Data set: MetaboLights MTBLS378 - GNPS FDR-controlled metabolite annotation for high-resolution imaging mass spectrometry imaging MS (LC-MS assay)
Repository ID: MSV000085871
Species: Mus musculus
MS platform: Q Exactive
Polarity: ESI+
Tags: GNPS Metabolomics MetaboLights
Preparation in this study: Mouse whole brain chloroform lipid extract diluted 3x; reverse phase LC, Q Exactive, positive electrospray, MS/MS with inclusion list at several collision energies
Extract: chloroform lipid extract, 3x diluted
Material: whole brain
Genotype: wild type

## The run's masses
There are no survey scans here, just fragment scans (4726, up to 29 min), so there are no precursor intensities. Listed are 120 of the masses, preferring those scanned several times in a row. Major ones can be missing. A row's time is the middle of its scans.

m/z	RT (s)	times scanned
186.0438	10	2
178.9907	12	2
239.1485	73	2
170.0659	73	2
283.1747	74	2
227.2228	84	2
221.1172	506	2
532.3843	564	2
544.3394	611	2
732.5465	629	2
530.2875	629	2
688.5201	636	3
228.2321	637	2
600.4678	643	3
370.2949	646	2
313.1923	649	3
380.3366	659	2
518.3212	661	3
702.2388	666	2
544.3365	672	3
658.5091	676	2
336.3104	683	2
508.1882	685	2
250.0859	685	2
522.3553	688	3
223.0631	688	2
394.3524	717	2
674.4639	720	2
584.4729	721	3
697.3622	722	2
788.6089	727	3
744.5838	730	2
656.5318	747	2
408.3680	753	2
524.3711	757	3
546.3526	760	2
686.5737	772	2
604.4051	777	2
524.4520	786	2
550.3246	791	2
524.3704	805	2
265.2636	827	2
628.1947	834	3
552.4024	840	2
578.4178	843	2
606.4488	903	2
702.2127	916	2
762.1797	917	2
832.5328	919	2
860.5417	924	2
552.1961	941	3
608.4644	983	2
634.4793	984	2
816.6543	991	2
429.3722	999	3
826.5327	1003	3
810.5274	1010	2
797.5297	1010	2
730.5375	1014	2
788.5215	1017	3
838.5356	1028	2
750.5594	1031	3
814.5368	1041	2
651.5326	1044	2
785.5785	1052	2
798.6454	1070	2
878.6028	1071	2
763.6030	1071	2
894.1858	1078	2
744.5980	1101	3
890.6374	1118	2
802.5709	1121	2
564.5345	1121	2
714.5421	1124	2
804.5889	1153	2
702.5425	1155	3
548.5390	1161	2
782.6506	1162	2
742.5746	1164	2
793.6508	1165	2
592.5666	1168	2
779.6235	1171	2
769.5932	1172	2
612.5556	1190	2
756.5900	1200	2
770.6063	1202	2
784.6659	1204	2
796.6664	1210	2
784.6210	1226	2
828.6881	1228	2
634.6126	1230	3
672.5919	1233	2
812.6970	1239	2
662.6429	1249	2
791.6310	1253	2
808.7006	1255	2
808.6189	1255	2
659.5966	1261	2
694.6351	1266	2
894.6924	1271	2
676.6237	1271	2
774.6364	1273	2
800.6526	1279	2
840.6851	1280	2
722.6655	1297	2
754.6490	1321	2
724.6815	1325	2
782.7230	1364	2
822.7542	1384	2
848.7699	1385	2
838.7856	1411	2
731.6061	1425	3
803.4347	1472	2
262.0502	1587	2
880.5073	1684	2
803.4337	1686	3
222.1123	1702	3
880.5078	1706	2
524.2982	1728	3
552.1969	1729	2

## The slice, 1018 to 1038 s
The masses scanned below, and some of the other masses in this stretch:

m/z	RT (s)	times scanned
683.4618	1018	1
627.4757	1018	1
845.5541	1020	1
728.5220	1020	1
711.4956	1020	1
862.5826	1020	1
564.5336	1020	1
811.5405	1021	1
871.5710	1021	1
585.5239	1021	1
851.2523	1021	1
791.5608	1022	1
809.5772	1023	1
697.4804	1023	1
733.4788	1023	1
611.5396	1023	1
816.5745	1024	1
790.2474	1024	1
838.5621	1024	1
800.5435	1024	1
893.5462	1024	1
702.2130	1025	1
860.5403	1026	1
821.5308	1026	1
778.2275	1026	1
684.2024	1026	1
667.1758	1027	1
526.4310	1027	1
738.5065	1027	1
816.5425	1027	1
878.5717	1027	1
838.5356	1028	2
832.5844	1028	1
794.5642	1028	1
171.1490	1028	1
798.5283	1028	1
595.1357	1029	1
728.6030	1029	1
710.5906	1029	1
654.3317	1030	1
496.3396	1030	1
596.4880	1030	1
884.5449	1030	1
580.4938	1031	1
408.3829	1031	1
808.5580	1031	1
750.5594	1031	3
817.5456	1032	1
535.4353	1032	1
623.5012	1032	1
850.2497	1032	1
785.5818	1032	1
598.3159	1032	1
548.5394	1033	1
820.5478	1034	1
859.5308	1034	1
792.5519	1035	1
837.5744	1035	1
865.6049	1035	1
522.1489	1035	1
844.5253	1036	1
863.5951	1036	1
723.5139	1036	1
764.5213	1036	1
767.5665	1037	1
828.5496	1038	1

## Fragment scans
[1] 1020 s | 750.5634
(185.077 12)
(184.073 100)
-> A weak lead: PS O-34:0, C40H80NO9P, [M+H]+.

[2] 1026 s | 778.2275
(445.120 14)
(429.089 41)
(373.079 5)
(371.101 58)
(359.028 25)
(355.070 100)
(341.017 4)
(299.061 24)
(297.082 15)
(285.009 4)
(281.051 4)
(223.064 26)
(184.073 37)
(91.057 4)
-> Likely siloxane background ion.

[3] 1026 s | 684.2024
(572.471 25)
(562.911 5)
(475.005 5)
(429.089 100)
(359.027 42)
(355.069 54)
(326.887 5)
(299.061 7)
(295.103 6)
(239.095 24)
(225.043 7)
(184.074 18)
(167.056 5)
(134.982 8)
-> Likely siloxane background ion.

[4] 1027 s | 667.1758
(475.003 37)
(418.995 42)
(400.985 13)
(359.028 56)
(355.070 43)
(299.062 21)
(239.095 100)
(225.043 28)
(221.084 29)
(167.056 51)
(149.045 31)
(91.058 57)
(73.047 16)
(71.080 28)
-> Likely siloxane background ion.

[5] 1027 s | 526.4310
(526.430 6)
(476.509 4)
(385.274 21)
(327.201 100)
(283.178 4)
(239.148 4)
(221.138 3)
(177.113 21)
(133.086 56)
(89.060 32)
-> Ion C27H60NO8+, likely [M+NH4]+ of C27H56O8; structure open. Class: Organooxygen compounds.
Peak assignments:
  526.430 = precursor
  327.201 = C14H31O8+
  239.148 = C10H23O6+
Chance of each structure for C27H56O8 [M+NH4]+:
  CCCCCCCCCCCCCOCCOCCOCCOCCOCCOCCOCCO 19%
  CCCCCCCCCCCC(C)OCCOCCOCCOCCOCCOCCOCCO (in silico) 10%
  none of these 71%

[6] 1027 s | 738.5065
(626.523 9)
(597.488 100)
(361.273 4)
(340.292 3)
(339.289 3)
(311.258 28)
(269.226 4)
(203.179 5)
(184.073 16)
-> Ion formula C41H73NO8P+; adduct and structure open.
Peak assignments:
  597.488 = C39H65O4+
  311.258 = C19H35O3+
  203.179 = C15H23+

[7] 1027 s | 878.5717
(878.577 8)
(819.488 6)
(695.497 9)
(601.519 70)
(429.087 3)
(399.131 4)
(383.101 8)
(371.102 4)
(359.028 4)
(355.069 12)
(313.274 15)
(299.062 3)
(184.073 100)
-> Best ion formula, uncertain: C45H85NO13P+. A better scan would help confirm this.
Peak assignments:
  878.577 = precursor
  601.519 = C39H69O4+
  313.274 = C19H37O3+

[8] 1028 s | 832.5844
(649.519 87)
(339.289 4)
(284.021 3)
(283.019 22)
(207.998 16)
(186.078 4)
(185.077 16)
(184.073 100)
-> phosphatidylcholine; PC 40:7; C48H82NO8P; [M+H]+.

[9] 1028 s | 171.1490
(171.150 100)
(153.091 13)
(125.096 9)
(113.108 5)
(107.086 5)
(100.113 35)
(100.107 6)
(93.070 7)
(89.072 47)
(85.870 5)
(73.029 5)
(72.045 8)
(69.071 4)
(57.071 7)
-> Ion C9H19N2O+, likely [M+H]+ of C9H18N2O; structure open.
Peak assignments:
  171.150 = precursor
  125.096 = C8H13O+
  113.108 = C6H13N2+
  107.086 = C8H11+
  100.113 = C6H14N+
  93.070 = C7H9+
  89.072 = C3H9N2O+
  72.045 = C3H6NO+
  57.071 = C4H9+

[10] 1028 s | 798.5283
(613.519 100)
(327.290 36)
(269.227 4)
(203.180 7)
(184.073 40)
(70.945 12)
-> [M+H]+ of PS 37:4, C43H76NO10P (rule-based lipid annotation).
Peak assignments:
  613.519 = C40H69O4+
  327.290 = C20H39O3+
  269.227 = C20H29+
  203.180 = C15H23+

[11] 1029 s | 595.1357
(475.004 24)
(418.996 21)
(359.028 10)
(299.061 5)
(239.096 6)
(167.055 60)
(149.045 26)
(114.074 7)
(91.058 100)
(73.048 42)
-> Likely siloxane background ion.

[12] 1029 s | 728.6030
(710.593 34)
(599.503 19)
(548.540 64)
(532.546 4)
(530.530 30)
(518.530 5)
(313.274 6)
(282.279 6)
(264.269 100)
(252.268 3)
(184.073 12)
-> The fragments point to hexosylceramide: HexCer 18:1;O2/18:0, C42H81NO8, [M+H]+.
Peak assignments:
  710.593 = C42H80NO7+
  599.503 = C39H67O4+
  548.540 = C36H70NO2+
  532.546 = C36H70NO+
  530.530 = C36H68NO+
  518.530 = C35H68NO+
  313.274 = C19H37O3+
  282.279 = C18H36NO+
  264.269 = C18H34N+

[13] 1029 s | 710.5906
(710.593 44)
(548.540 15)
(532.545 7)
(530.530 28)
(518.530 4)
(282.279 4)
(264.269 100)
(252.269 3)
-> Elutes with scan 12, and the two masses fit one molecule, C42H81NO8, as [M+H]+ there and [M+H-H2O]+ here. That would make the ion C42H80NO7+.
Peak assignments:
  710.593 = precursor
  548.540 = C36H70NO2+
  532.545 = C36H70NO+
  530.530 = C36H68NO+
  282.279 = C18H36NO+
  264.269 = C18H34N+

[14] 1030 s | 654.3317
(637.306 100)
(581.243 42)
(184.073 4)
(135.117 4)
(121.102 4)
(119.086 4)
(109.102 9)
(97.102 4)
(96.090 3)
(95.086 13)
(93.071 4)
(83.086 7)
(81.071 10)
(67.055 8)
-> Ion C33H54NO8P2+, likely [M+NH4]+ of C33H50O8P2; structure open. A better scan would help confirm this.
Peak assignments:
  637.306 = C33H51O8P2+
  581.243 = C29H43O8P2+
  121.102 = C9H13+
  109.102 = C8H13+
  95.086 = C7H11+
  83.086 = C6H11+
  81.071 = C6H9+
  67.055 = C5H7+
Chance of each structure for C33H50O8P2 [M+NH4]+:
  CC(C)(C)c1ccc(OP2(=O)OCC3(CO2)COP(=O)(Oc2ccc(C(C)(C)C)cc2C(C)(C)C)OC3)c(C(C)(C)C)c1 32%
  CC(C)(C)c1cccc(C(C)(C)C)c1OP1(=O)OCC2(CO1)COP(=O)(Oc1c(C(C)(C)C)cccc1C(C)(C)C)OC2 (in silico) 4%
  none of these 64%

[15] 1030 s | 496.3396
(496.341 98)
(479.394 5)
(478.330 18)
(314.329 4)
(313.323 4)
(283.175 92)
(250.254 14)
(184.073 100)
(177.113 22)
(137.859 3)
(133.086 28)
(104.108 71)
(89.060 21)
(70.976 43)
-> LPC 16:0, C24H50NO7P, [M+H]+; lysophosphatidylcholine by its class-specific fragments.
Peak assignments:
  496.341 = precursor
  478.330 = C24H49NO6P+
  250.254 = C17H32N+
  104.108 = C5H14NO+

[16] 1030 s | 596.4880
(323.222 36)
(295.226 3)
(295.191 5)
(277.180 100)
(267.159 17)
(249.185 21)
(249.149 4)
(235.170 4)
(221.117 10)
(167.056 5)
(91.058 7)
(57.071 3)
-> Formula candidates: C35H66NO6+, score 0.85. Top candidate: [M+NH4]+ of C35H62O6. Assuming C35H66NO6+: assigned product ions: 323.222 C19H31O4+, 295.191 C17H27O4+, 277.180 C17H25O3+, 267.159 C15H23O4+, 249.185 C16H25O2+, 221.117 C13H17O3+, 167.056 C5H11O6+.

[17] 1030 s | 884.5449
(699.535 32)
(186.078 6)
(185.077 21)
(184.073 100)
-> Best ion formula, uncertain: C48H80NNaO10P+. Another ion of the same compound would help confirm this.

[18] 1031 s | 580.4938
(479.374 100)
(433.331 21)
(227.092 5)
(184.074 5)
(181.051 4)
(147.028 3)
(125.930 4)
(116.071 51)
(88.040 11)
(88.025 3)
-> Formula candidates: C35H66NO5+, score 0.87. Assuming C35H66NO5+: peaks explained: 479.374 C29H51O5+, 227.092 C11H15O5+, 181.051 C9H9O4+.

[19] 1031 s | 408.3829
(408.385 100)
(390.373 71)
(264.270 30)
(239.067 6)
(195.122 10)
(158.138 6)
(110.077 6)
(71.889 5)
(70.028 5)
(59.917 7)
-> Ion formula C26H50NO2+; adduct and structure open. A better scan would help confirm this.
Peak assignments:
  408.385 = precursor
  390.373 = C26H48NO+
  70.028 = C3H4NO+

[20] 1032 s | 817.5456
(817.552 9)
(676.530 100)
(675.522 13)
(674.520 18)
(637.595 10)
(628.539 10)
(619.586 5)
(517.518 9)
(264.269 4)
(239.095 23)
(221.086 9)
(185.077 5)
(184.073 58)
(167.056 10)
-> Best ion formula, uncertain: C46H78N2O8P+. Another ion of the same compound would help confirm this.
Peak assignments:
  817.552 = precursor
  676.530 = C44H70NO4+

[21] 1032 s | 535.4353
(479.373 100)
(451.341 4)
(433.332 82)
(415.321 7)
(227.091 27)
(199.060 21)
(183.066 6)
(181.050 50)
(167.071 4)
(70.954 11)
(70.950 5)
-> Ion C33H59O5+, likely [M+H]+ of C33H58O5; structure open. Class: Benzene and substituted derivatives.
Peak assignments:
  479.373 = C29H51O5+
  451.341 = C27H47O5+
  433.332 = C27H45O4+
  227.091 = C11H15O5+
  199.060 = C9H11O5+
  183.066 = C9H11O4+
  181.050 = C9H9O4+
  167.071 = C9H11O3+

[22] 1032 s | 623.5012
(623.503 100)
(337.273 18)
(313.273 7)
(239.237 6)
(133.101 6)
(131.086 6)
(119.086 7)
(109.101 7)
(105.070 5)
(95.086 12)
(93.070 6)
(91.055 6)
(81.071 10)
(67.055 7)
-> Best ion formula, uncertain: C41H67O4+.
Peak assignments:
  623.503 = precursor
  337.273 = C21H37O3+
  313.273 = C19H37O3+
  239.237 = C16H31O+
  133.101 = C10H13+
  131.086 = C10H11+
  119.086 = C9H11+
  109.101 = C8H13+
  105.070 = C8H9+
  95.086 = C7H11+
  93.070 = C7H9+
  91.055 = C7H7+
  81.071 = C6H9+
  67.055 = C5H7+

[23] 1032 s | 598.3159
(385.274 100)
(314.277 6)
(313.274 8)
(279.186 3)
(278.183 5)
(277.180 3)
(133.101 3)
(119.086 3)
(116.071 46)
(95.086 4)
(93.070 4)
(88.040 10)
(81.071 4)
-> Fragments with one fitting formula: 116.071 C5H10NO2+, 88.040 C3H6NO2+.

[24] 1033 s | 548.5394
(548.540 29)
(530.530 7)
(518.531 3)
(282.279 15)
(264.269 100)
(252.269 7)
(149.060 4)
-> Ion formula C36H70NO2+; adduct and structure open. Class: Sphingolipids.
Peak assignments:
  548.540 = precursor
  530.530 = C36H68NO+
  282.279 = C18H36NO+
  264.269 = C18H34N+
  252.269 = C17H34N+

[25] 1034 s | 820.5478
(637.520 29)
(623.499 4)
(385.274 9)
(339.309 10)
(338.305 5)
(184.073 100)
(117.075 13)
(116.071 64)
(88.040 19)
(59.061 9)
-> Probably PC 38:7;O, C46H78NO9P, as [M+H]+.
Peak assignments:
  637.520 = C42H69O4+
  623.499 = C34H72O7P+
  385.274 = C25H37O3+
  338.305 = C21H40NO2+
  116.071 = C5H10NO2+
  88.040 = C3H6NO2+

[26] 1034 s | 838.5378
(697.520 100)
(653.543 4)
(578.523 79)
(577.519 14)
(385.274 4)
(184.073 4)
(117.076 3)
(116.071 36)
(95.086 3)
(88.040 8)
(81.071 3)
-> [M+H]+ of PE 44:11, C49H76NO8P (rule-based lipid annotation).
Peak assignments:
  697.520 = C47H69O4+
  577.519 = C37H69O4+
  116.071 = C5H10NO2+
  88.040 = C3H6NO2+

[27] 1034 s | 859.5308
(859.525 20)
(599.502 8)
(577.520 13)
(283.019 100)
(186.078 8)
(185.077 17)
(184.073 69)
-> Probably PS 40:6, C46H78NO10P, as [M+Na]+. What was isolated is the M+1 isotope of that ion.

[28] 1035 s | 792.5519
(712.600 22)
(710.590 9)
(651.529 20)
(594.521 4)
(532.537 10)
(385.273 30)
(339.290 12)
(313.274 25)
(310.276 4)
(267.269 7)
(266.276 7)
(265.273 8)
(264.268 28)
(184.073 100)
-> Ion formula C45H79NO8P+; adduct and structure open.
Peak assignments:
  385.273 = C25H37O3+
  339.290 = C21H39O3+
  313.274 = C19H37O3+
  267.269 = C18H35O+
  264.268 = C18H34N+

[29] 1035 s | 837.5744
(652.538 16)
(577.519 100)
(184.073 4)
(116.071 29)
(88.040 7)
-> Appears at about the same time as scan 25, and together they fit one molecule, C46H78NO9P, as [M+H]+ there and [M+NH4]+ here. That would make the ion C46H82N2O9P+.
Peak assignments:
  577.519 = C37H69O4+
  116.071 = C5H10NO2+
  88.040 = C3H6NO2+

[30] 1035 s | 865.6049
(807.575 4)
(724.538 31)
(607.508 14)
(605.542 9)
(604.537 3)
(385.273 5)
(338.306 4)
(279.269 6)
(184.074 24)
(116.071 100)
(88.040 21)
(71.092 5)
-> Fragments with one fitting formula: 116.071 C5H10NO2+, 88.040 C3H6NO2+.

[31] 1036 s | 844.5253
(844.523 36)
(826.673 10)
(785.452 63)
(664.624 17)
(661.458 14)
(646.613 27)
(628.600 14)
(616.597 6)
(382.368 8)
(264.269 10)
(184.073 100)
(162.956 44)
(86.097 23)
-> Mass differences fit C3H9N to 785.452. Fragments with one fitting formula: 86.097 C5H12N+.

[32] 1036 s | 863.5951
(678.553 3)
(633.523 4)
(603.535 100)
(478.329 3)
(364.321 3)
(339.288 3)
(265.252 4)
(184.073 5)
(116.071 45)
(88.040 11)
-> Fragments with one fitting formula: 116.071 C5H10NO2+, 88.040 C3H6NO2+.

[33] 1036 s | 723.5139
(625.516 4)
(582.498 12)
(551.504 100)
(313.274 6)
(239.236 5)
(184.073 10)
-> Formula candidates: C40H71N2O9+, score 0.09.

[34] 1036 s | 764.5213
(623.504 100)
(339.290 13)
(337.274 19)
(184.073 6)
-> Ion formula C43H75NO8P+; adduct and structure open.
Peak assignments:
  623.504 = C41H67O4+
  339.290 = C21H39O3+
  337.274 = C21H37O3+

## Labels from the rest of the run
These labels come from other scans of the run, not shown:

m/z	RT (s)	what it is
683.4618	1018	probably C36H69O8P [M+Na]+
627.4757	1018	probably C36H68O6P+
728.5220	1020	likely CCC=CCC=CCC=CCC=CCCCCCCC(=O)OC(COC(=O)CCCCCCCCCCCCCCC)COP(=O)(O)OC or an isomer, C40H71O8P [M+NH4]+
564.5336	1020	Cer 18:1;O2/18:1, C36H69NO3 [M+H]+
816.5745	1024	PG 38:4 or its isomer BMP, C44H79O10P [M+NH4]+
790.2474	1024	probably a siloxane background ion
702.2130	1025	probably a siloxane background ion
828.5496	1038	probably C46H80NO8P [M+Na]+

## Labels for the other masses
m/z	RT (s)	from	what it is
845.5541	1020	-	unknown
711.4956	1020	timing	probably [M+H]+ of the molecule that gives 728.5220 (C40H71O8P)
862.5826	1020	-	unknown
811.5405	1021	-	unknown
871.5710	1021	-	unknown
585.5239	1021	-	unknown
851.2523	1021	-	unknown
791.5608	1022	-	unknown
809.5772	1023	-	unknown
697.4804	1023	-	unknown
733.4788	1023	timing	probably [M+Na]+ of the molecule that gives 728.5220 (C40H71O8P)
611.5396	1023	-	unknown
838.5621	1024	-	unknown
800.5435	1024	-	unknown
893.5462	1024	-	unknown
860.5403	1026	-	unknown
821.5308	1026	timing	probably [M+Na]+ of the molecule that gives 816.5745 (PG 38:4 or its isomer BMP)
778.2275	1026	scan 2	probably a siloxane background ion
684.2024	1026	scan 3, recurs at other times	probably a siloxane background ion (perhaps background, or a peak's tail)
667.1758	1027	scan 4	probably a siloxane background ion
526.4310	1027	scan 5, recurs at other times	probably C27H56O8 [M+NH4]+ (perhaps background, or a peak's tail)
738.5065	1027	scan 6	C41H73NO8P+
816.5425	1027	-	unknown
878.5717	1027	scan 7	tentatively C45H85NO13P+
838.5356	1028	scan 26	PE 44:11, C49H76NO8P [M+H]+
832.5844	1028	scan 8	PC 40:7, C48H82NO8P [M+H]+
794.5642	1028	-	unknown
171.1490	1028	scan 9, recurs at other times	probably C9H18N2O [M+H]+ (perhaps background, or a peak's tail)
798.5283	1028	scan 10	PS 37:4, C43H76NO10P [M+H]+
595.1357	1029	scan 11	probably a siloxane background ion
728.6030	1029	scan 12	HexCer 18:1;O2/18:0, C42H81NO8 [M+H]+
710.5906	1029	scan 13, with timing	probably [M+H-H2O]+ of the molecule that gives 728.6030 (HexCer 18:1;O2/18:0)
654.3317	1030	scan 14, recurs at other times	probably C33H50O8P2 [M+NH4]+ (perhaps background, or a peak's tail)
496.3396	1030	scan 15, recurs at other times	LPC 16:0, C24H50NO7P [M+H]+ (perhaps background, or a peak's tail)
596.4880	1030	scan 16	unknown
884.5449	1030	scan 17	tentatively C48H80NNaO10P+
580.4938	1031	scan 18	unknown
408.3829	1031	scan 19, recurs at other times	probably C26H50NO2+ (perhaps background, or a peak's tail)
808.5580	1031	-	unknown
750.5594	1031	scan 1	tentatively PS O-34:0, C40H80NO9P [M+H]+
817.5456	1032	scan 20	tentatively C46H78N2O8P+
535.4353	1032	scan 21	probably C33H58O5 [M+H]+
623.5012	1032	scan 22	tentatively C41H67O4+
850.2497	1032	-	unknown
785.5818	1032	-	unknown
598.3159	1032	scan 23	unknown
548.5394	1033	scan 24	C36H70NO2+
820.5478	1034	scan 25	likely PC 38:7;O, C46H78NO9P [M+H]+
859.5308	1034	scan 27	perhaps an isotope peak of C46H78NNaO10P+
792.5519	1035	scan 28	C45H79NO8P+
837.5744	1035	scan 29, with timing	probably [M+NH4]+ of the molecule that gives 820.5478 (likely PC 38:7;O)
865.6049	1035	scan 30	unknown
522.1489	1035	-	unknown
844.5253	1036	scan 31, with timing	probably [M+K]+ of the molecule that gives 828.5496 (C46H80NO8P)
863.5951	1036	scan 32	unknown
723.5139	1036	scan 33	unknown
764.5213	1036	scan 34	C43H75NO8P+
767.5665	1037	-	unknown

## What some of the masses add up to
- At 1020 s, 3 masses probably come from one molecule, likely CCC=CCC=CCC=CCC=CCCCCCCC(=O)OC(COC(=O)CCCCCCCCCCCCCCC)COP(=O)(O)OC or an isomer (C40H71O8P): 728.5220 [M+NH4]+, 711.4956 [M+H]+ and 733.4788 [M+Na]+.
- At 1024 s, 2 masses probably come from one molecule, PG 38:4 or its isomer BMP (C44H79O10P): 816.5745 [M+NH4]+ and 821.5308 [M+Na]+.
- At 1029 s, 2 masses probably come from one molecule, HexCer 18:1;O2/18:0 (C42H81NO8): 728.6030 [M+H]+ and 710.5906 [M+H-H2O]+.
- At 1034 s, 2 masses probably come from one molecule, likely PC 38:7;O (C46H78NO9P): 820.5478 [M+H]+ and 837.5744 [M+NH4]+.
- At 1038 s, 2 masses probably come from one molecule, C46H80NO8P: 828.5496 [M+Na]+ and 844.5253 [M+K]+.